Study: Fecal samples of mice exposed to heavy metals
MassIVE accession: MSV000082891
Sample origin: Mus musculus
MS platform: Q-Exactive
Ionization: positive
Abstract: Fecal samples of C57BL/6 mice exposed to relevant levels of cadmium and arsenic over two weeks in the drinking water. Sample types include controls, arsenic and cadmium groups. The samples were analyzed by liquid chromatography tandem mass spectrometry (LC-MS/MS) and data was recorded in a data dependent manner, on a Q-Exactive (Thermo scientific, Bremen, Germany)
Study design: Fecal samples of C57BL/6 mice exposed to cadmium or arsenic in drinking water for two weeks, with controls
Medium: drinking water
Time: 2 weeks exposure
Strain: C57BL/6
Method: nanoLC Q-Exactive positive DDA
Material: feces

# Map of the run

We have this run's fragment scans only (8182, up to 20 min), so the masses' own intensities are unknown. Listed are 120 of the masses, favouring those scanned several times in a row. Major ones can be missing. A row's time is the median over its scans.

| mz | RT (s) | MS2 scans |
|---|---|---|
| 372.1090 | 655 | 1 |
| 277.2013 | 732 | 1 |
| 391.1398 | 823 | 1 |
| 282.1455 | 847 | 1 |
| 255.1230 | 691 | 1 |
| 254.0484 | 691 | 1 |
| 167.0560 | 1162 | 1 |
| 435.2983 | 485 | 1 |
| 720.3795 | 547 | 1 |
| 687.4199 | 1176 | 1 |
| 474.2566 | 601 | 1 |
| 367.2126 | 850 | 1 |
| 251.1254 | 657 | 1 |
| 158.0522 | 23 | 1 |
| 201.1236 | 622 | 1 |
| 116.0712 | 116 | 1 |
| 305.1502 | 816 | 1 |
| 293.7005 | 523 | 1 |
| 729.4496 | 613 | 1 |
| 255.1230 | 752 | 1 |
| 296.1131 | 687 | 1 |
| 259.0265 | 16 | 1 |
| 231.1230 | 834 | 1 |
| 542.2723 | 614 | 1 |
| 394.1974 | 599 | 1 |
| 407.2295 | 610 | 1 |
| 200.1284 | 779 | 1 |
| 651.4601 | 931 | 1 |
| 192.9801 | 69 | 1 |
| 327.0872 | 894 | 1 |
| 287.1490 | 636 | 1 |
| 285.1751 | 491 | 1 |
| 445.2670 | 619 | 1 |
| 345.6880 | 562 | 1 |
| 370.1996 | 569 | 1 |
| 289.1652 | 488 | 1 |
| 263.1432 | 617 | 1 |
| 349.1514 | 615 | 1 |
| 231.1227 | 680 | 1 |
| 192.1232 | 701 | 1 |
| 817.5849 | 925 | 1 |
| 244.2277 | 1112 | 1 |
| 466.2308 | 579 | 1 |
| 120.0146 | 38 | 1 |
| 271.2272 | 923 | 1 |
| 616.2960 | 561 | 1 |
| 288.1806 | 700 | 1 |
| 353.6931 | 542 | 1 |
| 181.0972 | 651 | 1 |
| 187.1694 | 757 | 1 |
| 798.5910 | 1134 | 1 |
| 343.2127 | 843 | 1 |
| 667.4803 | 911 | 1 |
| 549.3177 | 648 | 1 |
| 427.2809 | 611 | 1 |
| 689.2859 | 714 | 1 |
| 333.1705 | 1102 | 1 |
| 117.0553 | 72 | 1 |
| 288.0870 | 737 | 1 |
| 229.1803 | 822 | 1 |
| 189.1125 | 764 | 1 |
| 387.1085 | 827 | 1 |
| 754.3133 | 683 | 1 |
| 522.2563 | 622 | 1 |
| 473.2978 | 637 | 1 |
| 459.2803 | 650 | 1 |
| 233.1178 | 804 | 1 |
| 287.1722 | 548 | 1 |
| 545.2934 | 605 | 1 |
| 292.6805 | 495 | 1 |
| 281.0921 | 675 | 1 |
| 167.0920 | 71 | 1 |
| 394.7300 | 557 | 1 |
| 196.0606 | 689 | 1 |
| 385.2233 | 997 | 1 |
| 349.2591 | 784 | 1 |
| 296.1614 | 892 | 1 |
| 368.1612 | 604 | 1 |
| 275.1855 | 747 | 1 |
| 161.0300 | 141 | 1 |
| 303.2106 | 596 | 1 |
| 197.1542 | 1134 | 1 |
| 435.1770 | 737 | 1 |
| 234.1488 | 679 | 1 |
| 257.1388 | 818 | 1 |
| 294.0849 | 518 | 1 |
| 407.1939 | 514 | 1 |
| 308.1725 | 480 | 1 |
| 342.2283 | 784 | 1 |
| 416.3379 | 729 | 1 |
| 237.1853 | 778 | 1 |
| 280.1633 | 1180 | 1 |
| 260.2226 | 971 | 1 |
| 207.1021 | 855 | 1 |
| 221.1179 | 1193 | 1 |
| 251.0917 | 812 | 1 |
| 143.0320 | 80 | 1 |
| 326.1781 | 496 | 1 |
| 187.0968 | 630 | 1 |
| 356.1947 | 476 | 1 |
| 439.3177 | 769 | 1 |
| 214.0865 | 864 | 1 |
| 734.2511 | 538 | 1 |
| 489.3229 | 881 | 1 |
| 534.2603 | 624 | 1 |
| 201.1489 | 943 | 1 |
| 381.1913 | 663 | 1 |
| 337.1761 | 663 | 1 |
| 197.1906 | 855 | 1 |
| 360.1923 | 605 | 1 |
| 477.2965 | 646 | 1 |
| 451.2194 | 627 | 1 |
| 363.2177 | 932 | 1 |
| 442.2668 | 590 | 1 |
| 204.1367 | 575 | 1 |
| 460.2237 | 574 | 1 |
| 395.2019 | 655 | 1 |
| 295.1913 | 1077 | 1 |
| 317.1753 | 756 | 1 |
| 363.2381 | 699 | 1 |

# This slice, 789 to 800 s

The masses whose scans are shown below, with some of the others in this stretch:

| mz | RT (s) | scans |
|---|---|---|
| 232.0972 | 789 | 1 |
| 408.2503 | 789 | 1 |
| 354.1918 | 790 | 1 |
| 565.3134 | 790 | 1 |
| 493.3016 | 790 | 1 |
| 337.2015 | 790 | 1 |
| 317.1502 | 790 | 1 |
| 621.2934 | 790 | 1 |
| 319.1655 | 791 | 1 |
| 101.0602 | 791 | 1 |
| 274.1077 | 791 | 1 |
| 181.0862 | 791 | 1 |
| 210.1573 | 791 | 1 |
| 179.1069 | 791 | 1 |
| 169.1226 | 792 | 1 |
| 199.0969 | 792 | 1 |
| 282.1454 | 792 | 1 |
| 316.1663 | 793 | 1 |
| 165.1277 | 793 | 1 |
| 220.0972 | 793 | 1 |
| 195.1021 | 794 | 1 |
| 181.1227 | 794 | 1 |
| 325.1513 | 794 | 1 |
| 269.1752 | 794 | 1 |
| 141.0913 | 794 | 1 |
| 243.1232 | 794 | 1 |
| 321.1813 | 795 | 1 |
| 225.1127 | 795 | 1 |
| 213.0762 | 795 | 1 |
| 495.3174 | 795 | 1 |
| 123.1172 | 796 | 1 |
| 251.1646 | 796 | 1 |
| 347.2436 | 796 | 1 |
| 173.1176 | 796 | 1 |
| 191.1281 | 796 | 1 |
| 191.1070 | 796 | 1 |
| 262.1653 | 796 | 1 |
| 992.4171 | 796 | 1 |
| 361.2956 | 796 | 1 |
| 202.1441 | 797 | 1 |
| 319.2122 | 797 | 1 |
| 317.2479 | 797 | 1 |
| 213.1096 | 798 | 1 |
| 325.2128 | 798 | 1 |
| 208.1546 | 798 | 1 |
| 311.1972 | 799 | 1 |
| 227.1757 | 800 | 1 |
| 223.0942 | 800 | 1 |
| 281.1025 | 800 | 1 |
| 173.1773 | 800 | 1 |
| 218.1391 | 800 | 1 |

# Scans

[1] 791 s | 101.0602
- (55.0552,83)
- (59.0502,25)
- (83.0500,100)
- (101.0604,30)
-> Composition C5H9O2+; not identified further. Confidence 1.00. Likely class: Lactones. Possibly formed in the source.
Annotated peaks: 101.0604 C5H9O2+ precursor; 83.0500 C5H7O+ loss of H2O; 59.0502 C3H7O+ loss of C2H2O; 55.0552 C4H7+ loss of CH2O2

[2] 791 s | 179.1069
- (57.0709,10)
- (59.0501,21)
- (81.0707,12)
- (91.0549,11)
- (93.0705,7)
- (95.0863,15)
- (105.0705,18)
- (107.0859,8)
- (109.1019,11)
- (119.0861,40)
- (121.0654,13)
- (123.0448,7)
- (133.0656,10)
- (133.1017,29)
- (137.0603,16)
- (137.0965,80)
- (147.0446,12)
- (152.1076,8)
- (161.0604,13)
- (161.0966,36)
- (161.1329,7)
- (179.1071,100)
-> Composition C11H15O2+; not identified further. Confidence 1.00. Likely class: Organooxygen compounds.
Annotated peaks: 179.1071 C11H15O2+ precursor; 161.0966 C11H13O+ loss of H2O; 137.0965 C9H13O+ loss of C2H2O; 137.0603 C8H9O2+ loss of C3H6; 133.1017 C10H13+ loss of CH2O2; 133.0656 C9H9O+ loss of C2H6O; 123.0448 C7H7O2+ loss of C4H8; 121.0654 C8H9O+ loss of C3H6O; 119.0861 C9H11+ loss of C2H4O2; 109.1019 C8H13+ loss of C3H2O2; 107.0859 C8H11+ loss of C3H4O2; 105.0705 C8H9+ loss of C3H6O2; 95.0863 C7H11+ loss of C4H4O2; 93.0705 C7H9+ loss of C4H6O2; 91.0549 C7H7+ loss of C4H8O2; 81.0707 C6H9+ loss of C5H6O2; 59.0501 C3H7O+ loss of C8H8O; 57.0709 C4H9+ loss of C7H6O2

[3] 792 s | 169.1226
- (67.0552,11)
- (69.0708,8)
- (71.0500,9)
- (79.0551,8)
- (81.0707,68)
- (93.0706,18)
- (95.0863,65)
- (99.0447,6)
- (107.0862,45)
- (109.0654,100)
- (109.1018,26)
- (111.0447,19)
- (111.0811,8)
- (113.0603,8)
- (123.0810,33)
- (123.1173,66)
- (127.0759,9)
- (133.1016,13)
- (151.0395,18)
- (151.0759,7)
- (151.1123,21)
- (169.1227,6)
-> Composition C10H17O2+; not identified further. Confidence 1.00.
Annotated peaks: 169.1227 C10H17O2+ precursor; 151.1123 C10H15O+ loss of H2O; 133.1016 C10H13+ loss of 2 H2O; 127.0759 C7H11O2+ loss of C3H6; 123.1173 C9H15+ loss of CH2O2; 123.0810 C8H11O+ loss of C2H6O; 113.0603 C6H9O2+ loss of C4H8; 111.0811 C7H11O+ loss of C3H6O; 111.0447 C6H7O2+ loss of C4H10; 109.1018 C8H13+ loss of C2H4O2; 109.0654 C7H9O+ loss of C3H8O; 107.0862 C8H11+ loss of C2H6O2; 99.0447 C5H7O2+ loss of C5H10; 95.0863 C7H11+ loss of C3H6O2; 93.0706 C7H9+ loss of C3H8O2; 81.0707 C6H9+ loss of C4H8O2; 79.0551 C6H7+ loss of C4H10O2; 71.0500 C4H7O+ loss of C6H10O; 69.0708 C5H9+ loss of C5H8O2; 67.0552 C5H7+ loss of C5H10O2

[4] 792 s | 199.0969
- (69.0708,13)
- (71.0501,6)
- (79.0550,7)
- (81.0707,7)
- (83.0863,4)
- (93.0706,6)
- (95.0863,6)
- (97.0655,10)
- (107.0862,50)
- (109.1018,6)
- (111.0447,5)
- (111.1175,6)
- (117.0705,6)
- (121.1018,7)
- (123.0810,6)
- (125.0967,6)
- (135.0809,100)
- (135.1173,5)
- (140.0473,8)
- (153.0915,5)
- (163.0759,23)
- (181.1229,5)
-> Likely formula C10H14O4 ([M+H]+, ion C10H15O4+). Confidence 0.90.
Annotated peaks: 163.0759 C10H11O2+ loss of 2 H2O; 153.0915 C9H13O2+ loss of CH2O2; 135.0809 C9H11O+ loss of CH2O2 + H2O; 125.0967 C8H13O+ loss of C2H2O3; 123.0810 C8H11O+ loss of C2H4O3; 121.1018 C9H13+ loss of CH2O4; 117.0705 C9H9+; 111.1175 C8H15+ loss of C2O4; 111.0447 C6H7O2+ loss of C4H8O2; 109.1018 C8H13+ loss of C2H2O4; 107.0862 C8H11+ loss of C2H4O4; 97.0655 C6H9O+ loss of C4H6O3; 95.0863 C7H11+ loss of C3H4O4; 93.0706 C7H9+ loss of C3H6O4; 81.0707 C6H9+ loss of C4H6O4; 79.0550 C6H7+ loss of C4H8O4; 71.0501 C4H7O+ loss of C6H8O3; 69.0708 C5H9+ loss of C5H6O4

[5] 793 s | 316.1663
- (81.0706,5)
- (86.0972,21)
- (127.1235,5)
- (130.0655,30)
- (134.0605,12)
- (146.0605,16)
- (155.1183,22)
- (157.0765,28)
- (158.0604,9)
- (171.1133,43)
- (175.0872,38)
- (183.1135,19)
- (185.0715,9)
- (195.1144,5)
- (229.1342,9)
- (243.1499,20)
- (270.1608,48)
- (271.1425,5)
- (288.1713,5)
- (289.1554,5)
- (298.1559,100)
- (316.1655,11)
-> Level 2: C17H21N3O3 | [M+H]+ | CC(C)CC1NC(=O)C2CC3(O)c4ccccc4NC3N2C1=O Isomers are not excluded.
Annotated peaks: 316.1655 C17H22N3O3+ precursor; 298.1559 C17H20N3O2+ loss of H2O; 288.1713 C16H22N3O2+ loss of CO; 270.1608 C16H20N3O+ loss of CH2O2; 243.1499 C15H19N2O+ loss of C2H3NO2; 195.1144 C10H15N2O2+ loss of C7H7NO; 185.0715 C11H9N2O+ loss of C6H13NO2; 183.1135 C9H15N2O2+ loss of C8H7NO; 175.0872 C10H11N2O+ loss of C7H11NO2; 171.1133 C8H15N2O2+ loss of C9H7NO; 158.0604 C10H8NO+ loss of C7H14N2O2; 157.0765 C10H9N2+ loss of C7H13NO3; 155.1183 C8H15N2O+ loss of C9H7NO2; 146.0605 C9H8NO+ loss of C8H14N2O2; 134.0605 C8H8NO+ loss of C9H14N2O2; 130.0655 C9H8N+ loss of C8H14N2O3; 127.1235 C7H15N2+ loss of C10H7NO3; 86.0972 C5H12N+

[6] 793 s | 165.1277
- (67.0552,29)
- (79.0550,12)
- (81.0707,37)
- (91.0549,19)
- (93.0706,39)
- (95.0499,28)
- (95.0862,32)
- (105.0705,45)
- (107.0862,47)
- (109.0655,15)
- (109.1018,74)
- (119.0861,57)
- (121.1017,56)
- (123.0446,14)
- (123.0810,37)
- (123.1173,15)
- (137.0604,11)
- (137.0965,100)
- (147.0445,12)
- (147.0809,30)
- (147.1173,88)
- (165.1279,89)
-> The ion is best explained as C11H17O+.
Annotated peaks: 165.1279 C11H17O+ precursor; 147.1173 C11H15+ loss of H2O; 137.0965 C9H13O+ loss of C2H4; 123.1173 C9H15+ loss of C2H2O; 123.0810 C8H11O+ loss of C3H6; 121.1017 C9H13+ loss of C2H4O; 119.0861 C9H11+ loss of C2H6O; 109.1018 C8H13+ loss of C3H4O; 109.0655 C7H9O+ loss of C4H8; 107.0862 C8H11+ loss of C3H6O; 105.0705 C8H9+ loss of C3H8O; 95.0862 C7H11+ loss of C4H6O; 95.0499 C6H7O+ loss of C5H10; 93.0706 C7H9+ loss of C4H8O; 91.0549 C7H7+ loss of C4H10O; 81.0707 C6H9+ loss of C5H8O; 79.0550 C6H7+ loss of C5H10O; 67.0552 C5H7+ loss of C6H10O

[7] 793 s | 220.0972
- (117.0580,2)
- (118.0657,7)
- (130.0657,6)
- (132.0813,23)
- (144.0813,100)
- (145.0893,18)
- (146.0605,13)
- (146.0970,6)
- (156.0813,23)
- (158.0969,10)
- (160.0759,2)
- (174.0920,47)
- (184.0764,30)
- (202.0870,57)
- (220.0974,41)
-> Tentative: 2-hydroxy-3-(1H-indol-3-yl)butanoic acid (C12H13NO3, [M+H]+), C(C)(c1c[nH]c2ccccc12)C(O)C(=O)O, or a close isomer. Class: Indoles and derivatives.
Annotated peaks: 220.0974 C12H14NO3+ precursor; 202.0870 C12H12NO2+ loss of H2O; 184.0764 C12H10NO+ loss of 2 H2O; 174.0920 C11H12NO+ loss of CH2O2; 160.0759 C10H10NO+ loss of C2H4O2; 158.0969 C11H12N+ loss of CH2O3; 156.0813 C11H10N+ loss of CH2O2 + H2O; 146.0970 C10H12N+ loss of C2H2O3; 146.0605 C9H8NO+ loss of C3H6O2; 145.0893 C10H11N+•; 144.0813 C10H10N+ loss of C2H4O3; 132.0813 C9H10N+ loss of C3H4O3; 130.0657 C9H8N+ loss of C3H6O3; 118.0657 C8H8N+ loss of C4H6O3

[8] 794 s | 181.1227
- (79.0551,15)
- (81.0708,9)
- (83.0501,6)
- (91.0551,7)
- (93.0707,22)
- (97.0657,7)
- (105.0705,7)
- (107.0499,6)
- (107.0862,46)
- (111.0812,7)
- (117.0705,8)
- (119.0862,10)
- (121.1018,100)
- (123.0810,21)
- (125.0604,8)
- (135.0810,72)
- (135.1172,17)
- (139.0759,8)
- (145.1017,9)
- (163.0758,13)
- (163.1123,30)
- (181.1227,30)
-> Composition C11H17O2+; not identified further. Possibly formed in the source. Confidence 1.00.
Annotated peaks: 181.1227 C11H17O2+ precursor; 163.1123 C11H15O+ loss of H2O; 145.1017 C11H13+ loss of 2 H2O; 139.0759 C8H11O2+ loss of C3H6; 135.1172 C10H15+ loss of CH2O2; 135.0810 C9H11O+ loss of C2H6O; 125.0604 C7H9O2+ loss of C4H8; 123.0810 C8H11O+ loss of C3H6O; 121.1018 C9H13+ loss of C2H4O2; 119.0862 C9H11+ loss of C2H6O2; 117.0705 C9H9+; 111.0812 C7H11O+ loss of C4H6O; 107.0862 C8H11+ loss of C3H6O2; 107.0499 C7H7O+ loss of C4H10O; 105.0705 C8H9+ loss of C3H8O2; 97.0657 C6H9O+ loss of C5H8O; 93.0707 C7H9+ loss of C4H8O2; 91.0551 C7H7+ loss of C4H10O2; 83.0501 C5H7O+ loss of C6H10O; 81.0708 C6H9+ loss of C5H8O2; 79.0551 C6H7+ loss of C5H10O2

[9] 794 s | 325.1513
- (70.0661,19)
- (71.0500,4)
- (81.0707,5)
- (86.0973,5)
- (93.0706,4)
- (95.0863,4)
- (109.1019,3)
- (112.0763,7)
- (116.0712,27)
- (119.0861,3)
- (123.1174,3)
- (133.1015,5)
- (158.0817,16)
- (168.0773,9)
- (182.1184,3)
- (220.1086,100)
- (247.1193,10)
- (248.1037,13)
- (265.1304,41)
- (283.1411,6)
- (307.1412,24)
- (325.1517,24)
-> Likely formula C14H20N4O5 ([M+H]+, ion C14H21N4O5+). Confidence 0.95.
Annotated peaks: 325.1517 C14H21N4O5+ precursor; 307.1412 C14H19N4O4+ loss of H2O; 283.1411 C12H19N4O4+ loss of C2H2O; 265.1304 C12H17N4O3+ loss of C2H4O2; 248.1037 C12H14N3O3+ loss of C2H7NO2; 247.1193 C12H15N4O2+ loss of C2H6O3; 220.1086 C11H14N3O2+ loss of C3H7NO3; 168.0773 C7H10N3O2+ loss of C7H11NO3; 158.0817 C7H12NO3+ loss of C7H9N3O2; 133.1015 C10H13+ loss of C4H8N4O5; 116.0712 C5H10NO2+; 112.0763 C6H10NO+; 93.0706 C7H9+; 86.0973 C5H12N+; 81.0707 C6H9+; 70.0661 C4H8N+

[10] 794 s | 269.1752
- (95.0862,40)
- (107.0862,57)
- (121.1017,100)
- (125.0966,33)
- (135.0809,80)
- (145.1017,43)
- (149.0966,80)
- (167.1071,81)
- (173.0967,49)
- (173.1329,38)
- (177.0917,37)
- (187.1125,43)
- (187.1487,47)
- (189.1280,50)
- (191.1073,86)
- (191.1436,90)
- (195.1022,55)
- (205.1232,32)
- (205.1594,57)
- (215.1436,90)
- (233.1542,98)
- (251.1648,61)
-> Likely formula C15H24O4 ([M+H]+, ion C15H25O4+). Confidence 0.88.
Annotated peaks: 251.1648 C15H23O3+ loss of H2O; 233.1542 C15H21O2+ loss of 2 H2O; 215.1436 C15H19O+ loss of 3 H2O; 205.1594 C14H21O+ loss of CH2O2 + H2O; 205.1232 C13H17O2+; 195.1022 C11H15O3+ loss of C4H10O; 191.1436 C13H19O+ loss of C2H6O3; 191.1073 C12H15O2+; 189.1280 C13H17O+; 187.1487 C14H19+; 187.1125 C13H15O+; 173.1329 C13H17+; 173.0967 C12H13O+; 167.1071 C10H15O2+ loss of C5H10O2; 149.0966 C10H13O+ loss of C5H12O3; 145.1017 C11H13+; 135.0809 C9H11O+ loss of C6H14O3; 125.0966 C8H13O+ loss of C7H12O3; 121.1017 C9H13+ loss of C6H12O4; 107.0862 C8H11+ loss of C7H14O4; 95.0862 C7H11+ loss of C8H14O4

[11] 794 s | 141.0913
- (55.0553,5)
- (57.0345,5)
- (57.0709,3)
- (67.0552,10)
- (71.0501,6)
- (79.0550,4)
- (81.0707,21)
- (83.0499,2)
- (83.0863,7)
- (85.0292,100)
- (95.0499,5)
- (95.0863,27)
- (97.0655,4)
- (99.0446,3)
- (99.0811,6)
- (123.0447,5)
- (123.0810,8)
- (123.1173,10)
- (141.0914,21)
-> Likely formula C8H12O2 ([M+H]+, ion C8H13O2+). Confidence 0.78.
Annotated peaks: 141.0914 C8H13O2+ precursor; 123.0810 C8H11O+ loss of H2O; 99.0811 C6H11O+ loss of C2H2O; 97.0655 C6H9O+ loss of C2H4O; 95.0863 C7H11+ loss of CH2O2; 95.0499 C6H7O+ loss of C2H6O; 85.0292 C4H5O2+ loss of C4H8; 83.0863 C6H11+ loss of C2H2O2; 81.0707 C6H9+ loss of C2H4O2; 71.0501 C4H7O+ loss of C4H6O; 67.0552 C5H7+ loss of C3H6O2; 57.0345 C3H5O+ loss of C5H8O; 55.0553 C4H7+ loss of C4H6O2

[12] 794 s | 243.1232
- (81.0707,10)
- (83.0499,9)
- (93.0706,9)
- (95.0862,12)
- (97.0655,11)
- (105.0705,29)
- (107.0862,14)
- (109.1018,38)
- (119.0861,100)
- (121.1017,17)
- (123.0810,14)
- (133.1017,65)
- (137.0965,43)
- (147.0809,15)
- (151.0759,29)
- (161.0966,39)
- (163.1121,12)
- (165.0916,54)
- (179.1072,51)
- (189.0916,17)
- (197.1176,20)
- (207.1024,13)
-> Likely formula C12H18O5 ([M+H]+, ion C12H19O5+). Confidence 0.87.
Annotated peaks: 207.1024 C12H15O3+ loss of 2 H2O; 197.1176 C11H17O3+ loss of CH2O2; 189.0916 C12H13O2+ loss of 3 H2O; 179.1072 C11H15O2+ loss of CH2O2 + H2O; 165.0916 C10H13O2+ loss of C2H6O3; 163.1121 C11H15O+ loss of CH4O4; 161.0966 C11H13O+; 151.0759 C9H11O2+ loss of C3H8O3; 147.0809 C10H11O+; 137.0965 C9H13O+ loss of C3H6O4; 133.1017 C10H13+ loss of C2H6O5; 123.0810 C8H11O+ loss of C4H8O4; 121.1017 C9H13+ loss of C3H6O5; 119.0861 C9H11+ loss of C3H8O5; 109.1018 C8H13+ loss of C4H6O5; 107.0862 C8H11+ loss of C4H8O5; 105.0705 C8H9+ loss of C4H10O5; 97.0655 C6H9O+ loss of C6H10O4; 95.0862 C7H11+ loss of C5H8O5; 93.0706 C7H9+ loss of C5H10O5; 83.0499 C5H7O+ loss of C7H12O4; 81.0707 C6H9+ loss of C6H10O5

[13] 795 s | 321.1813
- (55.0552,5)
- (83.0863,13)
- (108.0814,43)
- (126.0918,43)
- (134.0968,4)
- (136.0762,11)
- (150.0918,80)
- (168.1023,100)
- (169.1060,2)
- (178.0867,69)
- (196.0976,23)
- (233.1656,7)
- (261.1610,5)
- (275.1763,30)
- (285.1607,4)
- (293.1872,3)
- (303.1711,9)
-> Likely formula C17H24N2O4 ([M+H]+, ion C17H25N2O4+). Confidence 0.92.
Annotated peaks: 303.1711 C17H23N2O3+ loss of H2O; 275.1763 C16H23N2O2+ loss of CH2O2; 261.1610 C15H21N2O2+ loss of C2H4O2; 233.1656 C14H21N2O+ loss of C3H4O3; 196.0976 C10H14NO3+ loss of C7H11NO; 178.0867 C10H12NO2+ loss of C7H13NO2; 168.1023 C9H14NO2+ loss of C8H11NO2; 150.0918 C9H12NO+ loss of C8H13NO3; 136.0762 C8H10NO+ loss of C9H15NO3; 126.0918 C7H12NO+ loss of C10H13NO3; 108.0814 C7H10N+; 83.0863 C6H11+; 55.0552 C4H7+

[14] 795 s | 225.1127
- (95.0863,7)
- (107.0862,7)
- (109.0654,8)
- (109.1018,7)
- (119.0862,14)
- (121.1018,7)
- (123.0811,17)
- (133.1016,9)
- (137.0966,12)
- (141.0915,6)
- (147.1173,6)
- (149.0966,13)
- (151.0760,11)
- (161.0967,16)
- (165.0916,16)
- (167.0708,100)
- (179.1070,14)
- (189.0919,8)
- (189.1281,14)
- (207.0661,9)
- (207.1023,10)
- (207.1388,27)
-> Likely formula C12H16O4 ([M+H]+, ion C12H17O4+). Confidence 0.84.
Annotated peaks: 207.1023 C12H15O3+ loss of H2O; 189.0919 C12H13O2+ loss of 2 H2O; 179.1070 C11H15O2+ loss of CH2O2; 167.0708 C9H11O3+ loss of C3H6O; 165.0916 C10H13O2+ loss of C2H4O2; 161.0967 C11H13O+ loss of CH2O2 + H2O; 151.0760 C9H11O2+ loss of C3H6O2; 149.0966 C10H13O+ loss of C2H4O3; 147.1173 C11H15+ loss of CH2O4; 141.0915 C8H13O2+ loss of C4H4O2; 137.0966 C9H13O+ loss of C3H4O3; 133.1016 C10H13+ loss of C2H4O4; 123.0811 C8H11O+ loss of C4H6O3; 121.1018 C9H13+ loss of C3H4O4; 119.0862 C9H11+ loss of C3H6O4; 109.1018 C8H13+ loss of C4H4O4; 109.0654 C7H9O+ loss of C5H8O3; 107.0862 C8H11+ loss of C4H6O4; 95.0863 C7H11+ loss of C5H6O4

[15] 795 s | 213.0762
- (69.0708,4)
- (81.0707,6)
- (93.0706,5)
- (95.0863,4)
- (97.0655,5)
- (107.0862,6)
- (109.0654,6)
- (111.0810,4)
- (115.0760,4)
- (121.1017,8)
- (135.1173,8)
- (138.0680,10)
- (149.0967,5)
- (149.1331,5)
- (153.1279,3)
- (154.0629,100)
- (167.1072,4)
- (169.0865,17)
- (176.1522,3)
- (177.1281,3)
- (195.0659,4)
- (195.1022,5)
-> C10H12O5, [M+H]+: 3,4,5-Trimethoxybenzoic acid or an isomer (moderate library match). C(=O)(O)c1cc(OC)c(OC)c(OC)c1. Belongs to Benzenoids > Benzene and substituted derivatives.
Annotated peaks: 195.0659 C10H11O4+ loss of H2O; 169.0865 C9H13O3+ loss of CO2; 154.0629 C8H10O3+•; 138.0680 C8H10O2+•; 109.0654 C7H9O+ loss of C3H4O4

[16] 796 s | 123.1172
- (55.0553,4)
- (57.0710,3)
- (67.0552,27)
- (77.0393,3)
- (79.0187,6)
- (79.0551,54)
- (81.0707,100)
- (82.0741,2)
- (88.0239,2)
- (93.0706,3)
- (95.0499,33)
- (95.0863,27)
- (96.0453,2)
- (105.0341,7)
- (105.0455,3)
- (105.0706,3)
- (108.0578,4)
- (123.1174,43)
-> Composition C9H15+; not identified further. Confidence 1.00.
Annotated peaks: 123.1174 C9H15+ precursor; 95.0863 C7H11+ loss of C2H4; 81.0707 C6H9+ loss of C3H6; 79.0551 C6H7+ loss of C3H8; 67.0552 C5H7+ loss of C4H8

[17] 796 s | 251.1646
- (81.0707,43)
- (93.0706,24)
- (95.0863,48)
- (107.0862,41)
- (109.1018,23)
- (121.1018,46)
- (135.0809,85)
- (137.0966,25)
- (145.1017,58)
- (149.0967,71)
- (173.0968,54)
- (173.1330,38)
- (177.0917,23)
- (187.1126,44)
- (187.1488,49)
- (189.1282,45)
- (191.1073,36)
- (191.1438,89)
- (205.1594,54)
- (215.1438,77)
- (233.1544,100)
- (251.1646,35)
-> Composition C15H23O3+; not identified further. Confidence 1.00.
Annotated peaks: 251.1646 C15H23O3+ precursor; 233.1544 C15H21O2+ loss of H2O; 215.1438 C15H19O+ loss of 2 H2O; 205.1594 C14H21O+ loss of CH2O2; 191.1438 C13H19O+ loss of C2H4O2; 191.1073 C12H15O2+ loss of C3H8O; 189.1282 C13H17O+ loss of C2H6O2; 187.1488 C14H19+ loss of CH2O2 + H2O; 187.1126 C13H15O+; 177.0917 C11H13O2+ loss of C4H10O; 173.1330 C13H17+ loss of C2H6O3; 173.0968 C12H13O+; 149.0967 C10H13O+ loss of C5H10O2; 145.1017 C11H13+ loss of C4H10O3; 137.0966 C9H13O+ loss of C6H10O2; 135.0809 C9H11O+ loss of C6H12O2; 121.1018 C9H13+ loss of C6H10O3; 109.1018 C8H13+ loss of C7H10O3; 107.0862 C8H11+ loss of C7H12O3; 95.0863 C7H11+ loss of C8H12O3; 93.0706 C7H9+ loss of C8H14O3; 81.0707 C6H9+ loss of C9H14O3

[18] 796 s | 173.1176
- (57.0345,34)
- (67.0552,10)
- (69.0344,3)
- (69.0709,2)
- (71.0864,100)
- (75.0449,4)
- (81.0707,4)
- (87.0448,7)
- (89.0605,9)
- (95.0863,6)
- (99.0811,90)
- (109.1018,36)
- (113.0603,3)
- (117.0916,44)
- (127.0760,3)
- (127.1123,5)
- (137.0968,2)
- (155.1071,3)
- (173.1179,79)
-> Composition C9H17O3+; not identified further. Confidence 1.00.
Annotated peaks: 173.1179 C9H17O3+ precursor; 127.1123 C8H15O+ loss of CH2O2; 117.0916 C6H13O2+ loss of C3H4O; 109.1018 C8H13+ loss of CH2O2 + H2O; 99.0811 C6H11O+ loss of C3H6O2; 95.0863 C7H11+ loss of C2H6O3; 89.0605 C4H9O2+ loss of C5H8O; 87.0448 C4H7O2+ loss of C5H10O; 81.0707 C6H9+ loss of C3H8O3; 75.0449 C3H7O2+ loss of C6H10O; 71.0864 C5H11+ loss of C4H6O3; 67.0552 C5H7+ loss of C4H10O3; 57.0345 C3H5O+ loss of C6H12O2

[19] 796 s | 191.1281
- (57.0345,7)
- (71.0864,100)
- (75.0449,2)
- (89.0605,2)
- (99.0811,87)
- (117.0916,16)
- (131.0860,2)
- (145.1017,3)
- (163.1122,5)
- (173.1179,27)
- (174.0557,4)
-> Likely formula C9H18O4 ([M+H]+, ion C9H19O4+). Confidence 0.99.
Annotated peaks: 173.1179 C9H17O3+ loss of H2O; 117.0916 C6H13O2+ loss of C3H6O2; 99.0811 C6H11O+ loss of C3H8O3; 71.0864 C5H11+ loss of C4H8O4; 57.0345 C3H5O+ loss of C6H14O3
Possible structures for C9H18O4 [M+H]+ (probability): [(2R)-2,3-dihydroxypropyl] hexanoate, CCCCCC(=O)OCC(O)CO 49%; something else 51%

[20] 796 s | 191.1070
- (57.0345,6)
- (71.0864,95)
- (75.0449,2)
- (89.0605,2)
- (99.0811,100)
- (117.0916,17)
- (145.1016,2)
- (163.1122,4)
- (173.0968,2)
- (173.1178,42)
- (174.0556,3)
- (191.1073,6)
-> Composition C12H15O2+; not identified further. Possibly formed in the source. Confidence 0.99.
Annotated peaks: 191.1073 C12H15O2+ precursor; 163.1122 C11H15O+ loss of CO; 99.0811 C6H11O+ loss of C6H4O; 71.0864 C5H11+ loss of C7H4O2; 57.0345 C3H5O+ loss of C9H10O

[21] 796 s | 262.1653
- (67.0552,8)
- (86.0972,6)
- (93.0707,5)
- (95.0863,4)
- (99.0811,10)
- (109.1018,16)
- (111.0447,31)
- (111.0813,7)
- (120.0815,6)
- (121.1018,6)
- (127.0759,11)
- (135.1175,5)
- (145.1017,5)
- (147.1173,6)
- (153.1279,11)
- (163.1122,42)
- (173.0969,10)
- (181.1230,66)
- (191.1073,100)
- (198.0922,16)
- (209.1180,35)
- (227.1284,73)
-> Composition C12H24NO5+; not identified further. Confidence 1.00.
Annotated peaks: 227.1284 C12H19O4+ loss of H2O + NH3; 209.1180 C12H17O3+ loss of 2 H2O + NH3; 191.1073 C12H15O2+; 181.1230 C11H17O2+; 173.0969 C12H13O+; 163.1122 C11H15O+; 153.1279 C10H17O+ loss of C2H7NO4; 147.1173 C11H15+; 145.1017 C11H13+; 135.1175 C10H15+; 127.0759 C7H11O2+ loss of C5H13NO3; 121.1018 C9H13+; 111.0813 C7H11O+ loss of C5H13NO4; 111.0447 C6H7O2+; 109.1018 C8H13+ loss of C4H11NO5; 99.0811 C6H11O+ loss of C6H13NO4; 95.0863 C7H11+ loss of C5H13NO5; 93.0707 C7H9+; 67.0552 C5H7+ loss of C7H17NO5

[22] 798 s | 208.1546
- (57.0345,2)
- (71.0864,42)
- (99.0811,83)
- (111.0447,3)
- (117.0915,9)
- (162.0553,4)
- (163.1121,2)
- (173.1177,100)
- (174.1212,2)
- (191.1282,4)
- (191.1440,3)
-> Elutes with scan 19, and the two masses fit one molecule, C9H18O4, as [M+H]+ there and [M+NH4]+ here. Tentatively [(2R)-2,3-dihydroxypropyl] hexanoate, CCCCCC(=O)OCC(O)CO (C9H18O4, [M+NH4]+). Confidence 0.53. Likely class: Glycerolipids.
Annotated peaks: 191.1282 C9H19O4+ loss of NH3; 173.1177 C9H17O3+ loss of H2O + NH3; 117.0915 C6H13O2+ loss of C3H9NO2; 99.0811 C6H11O+; 71.0864 C5H11+ loss of C4H11NO4
Possible structures for C9H18O4 [M+NH4]+ (probability): [(2R)-2,3-dihydroxypropyl] hexanoate, CCCCCC(=O)OCC(O)CO 53%; something else 47%

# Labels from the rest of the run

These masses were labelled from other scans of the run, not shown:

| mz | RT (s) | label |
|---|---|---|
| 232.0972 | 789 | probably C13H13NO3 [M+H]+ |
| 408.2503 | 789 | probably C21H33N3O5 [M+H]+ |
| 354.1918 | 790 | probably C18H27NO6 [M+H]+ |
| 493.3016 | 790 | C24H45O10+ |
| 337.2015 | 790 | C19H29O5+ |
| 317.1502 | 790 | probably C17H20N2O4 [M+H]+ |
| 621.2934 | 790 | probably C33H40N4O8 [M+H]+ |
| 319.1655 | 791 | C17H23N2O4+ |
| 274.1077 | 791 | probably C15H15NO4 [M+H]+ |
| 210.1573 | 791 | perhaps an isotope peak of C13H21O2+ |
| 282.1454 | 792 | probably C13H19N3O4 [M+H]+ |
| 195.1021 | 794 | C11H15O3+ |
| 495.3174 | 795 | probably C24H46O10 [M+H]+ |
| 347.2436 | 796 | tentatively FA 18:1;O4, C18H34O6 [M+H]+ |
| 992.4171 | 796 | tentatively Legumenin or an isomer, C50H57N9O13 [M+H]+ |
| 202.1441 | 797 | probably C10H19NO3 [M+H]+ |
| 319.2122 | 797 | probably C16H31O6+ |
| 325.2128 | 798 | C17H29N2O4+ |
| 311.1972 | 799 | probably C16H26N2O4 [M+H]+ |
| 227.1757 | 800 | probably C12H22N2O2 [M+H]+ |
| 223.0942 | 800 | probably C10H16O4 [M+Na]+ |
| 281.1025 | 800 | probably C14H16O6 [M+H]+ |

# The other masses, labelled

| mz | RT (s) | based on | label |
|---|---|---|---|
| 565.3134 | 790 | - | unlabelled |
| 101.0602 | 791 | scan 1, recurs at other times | C5H9O2+ (perhaps background, or a peak's tail) |
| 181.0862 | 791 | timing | probably [M+H-H2O]+ of the molecule that gives 199.0969 (C10H14O4) |
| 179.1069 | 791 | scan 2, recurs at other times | C11H15O2+ (perhaps background, or a peak's tail) |
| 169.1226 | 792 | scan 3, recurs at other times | C10H17O2+ (perhaps background, or a peak's tail) |
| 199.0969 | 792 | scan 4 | probably C10H14O4 [M+H]+ |
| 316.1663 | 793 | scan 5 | putatively CC(C)CC1NC(=O)C2CC3(O)c4ccccc4NC3N2C1=O or an isomer, C17H21N3O3 [M+H]+ |
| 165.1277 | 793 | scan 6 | C11H17O+ |
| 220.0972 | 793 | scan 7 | tentatively 2-hydroxy-3-(1H-indol-3-yl)butanoic acid or an isomer, C12H13NO3 [M+H]+ |
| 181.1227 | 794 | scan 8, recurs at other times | C11H17O2+ (perhaps background, or a peak's tail) |
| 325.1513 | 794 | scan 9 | probably C14H20N4O5 [M+H]+ |
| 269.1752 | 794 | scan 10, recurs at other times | probably C15H24O4 [M+H]+ (perhaps background, or a peak's tail) |
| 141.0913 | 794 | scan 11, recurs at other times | probably C8H12O2 [M+H]+ (perhaps background, or a peak's tail) |
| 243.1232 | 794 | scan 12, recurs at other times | probably C12H18O5 [M+H]+ (perhaps background, or a peak's tail) |
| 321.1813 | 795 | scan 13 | probably C17H24N2O4 [M+H]+ |
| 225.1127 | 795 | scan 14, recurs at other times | probably C12H16O4 [M+H]+ (perhaps background, or a peak's tail) |
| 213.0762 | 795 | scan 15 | tentatively 3,4,5-Trimethoxybenzoic acid or an isomer, C10H12O5 [M+H]+ |
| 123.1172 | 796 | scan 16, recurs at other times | C9H15+ (perhaps background, or a peak's tail) |
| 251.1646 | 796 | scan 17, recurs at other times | C15H23O3+ (perhaps background, or a peak's tail) |
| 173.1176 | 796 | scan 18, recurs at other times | C9H17O3+ (perhaps background, or a peak's tail) |
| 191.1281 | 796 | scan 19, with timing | probably [M+H]+ of the molecule that gives 208.1546 (tentatively [(2R)-2,3-dihydroxypropyl] hexanoate) |
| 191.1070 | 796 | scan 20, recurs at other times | C12H15O2+ (perhaps background, or a peak's tail) |
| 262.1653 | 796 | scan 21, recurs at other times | C12H24NO5+ (perhaps background, or a peak's tail) |
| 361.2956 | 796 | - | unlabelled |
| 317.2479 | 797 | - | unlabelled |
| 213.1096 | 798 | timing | probably [M+Na]+ of the molecule that gives 208.1546 (tentatively [(2R)-2,3-dihydroxypropyl] hexanoate) |
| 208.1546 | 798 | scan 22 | tentatively [(2R)-2,3-dihydroxypropyl] hexanoate, C9H18O4 [M+NH4]+ |
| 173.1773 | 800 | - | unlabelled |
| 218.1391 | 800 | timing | probably [M+NH4]+ of the molecule that gives 223.0942 (C10H16O4) |

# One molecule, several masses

- At 792 s, 2 masses probably come from one molecule, C10H14O4: 199.0969 [M+H]+ and 181.0862 [M+H-H2O]+.
- At 798 s, 3 masses probably come from one molecule, tentatively [(2R)-2,3-dihydroxypropyl] hexanoate (C9H18O4): 208.1546 [M+NH4]+, 191.1281 [M+H]+ and 213.1096 [M+Na]+.
- At 800 s, 2 masses probably come from one molecule, C10H16O4: 223.0942 [M+Na]+ and 218.1391 [M+NH4]+.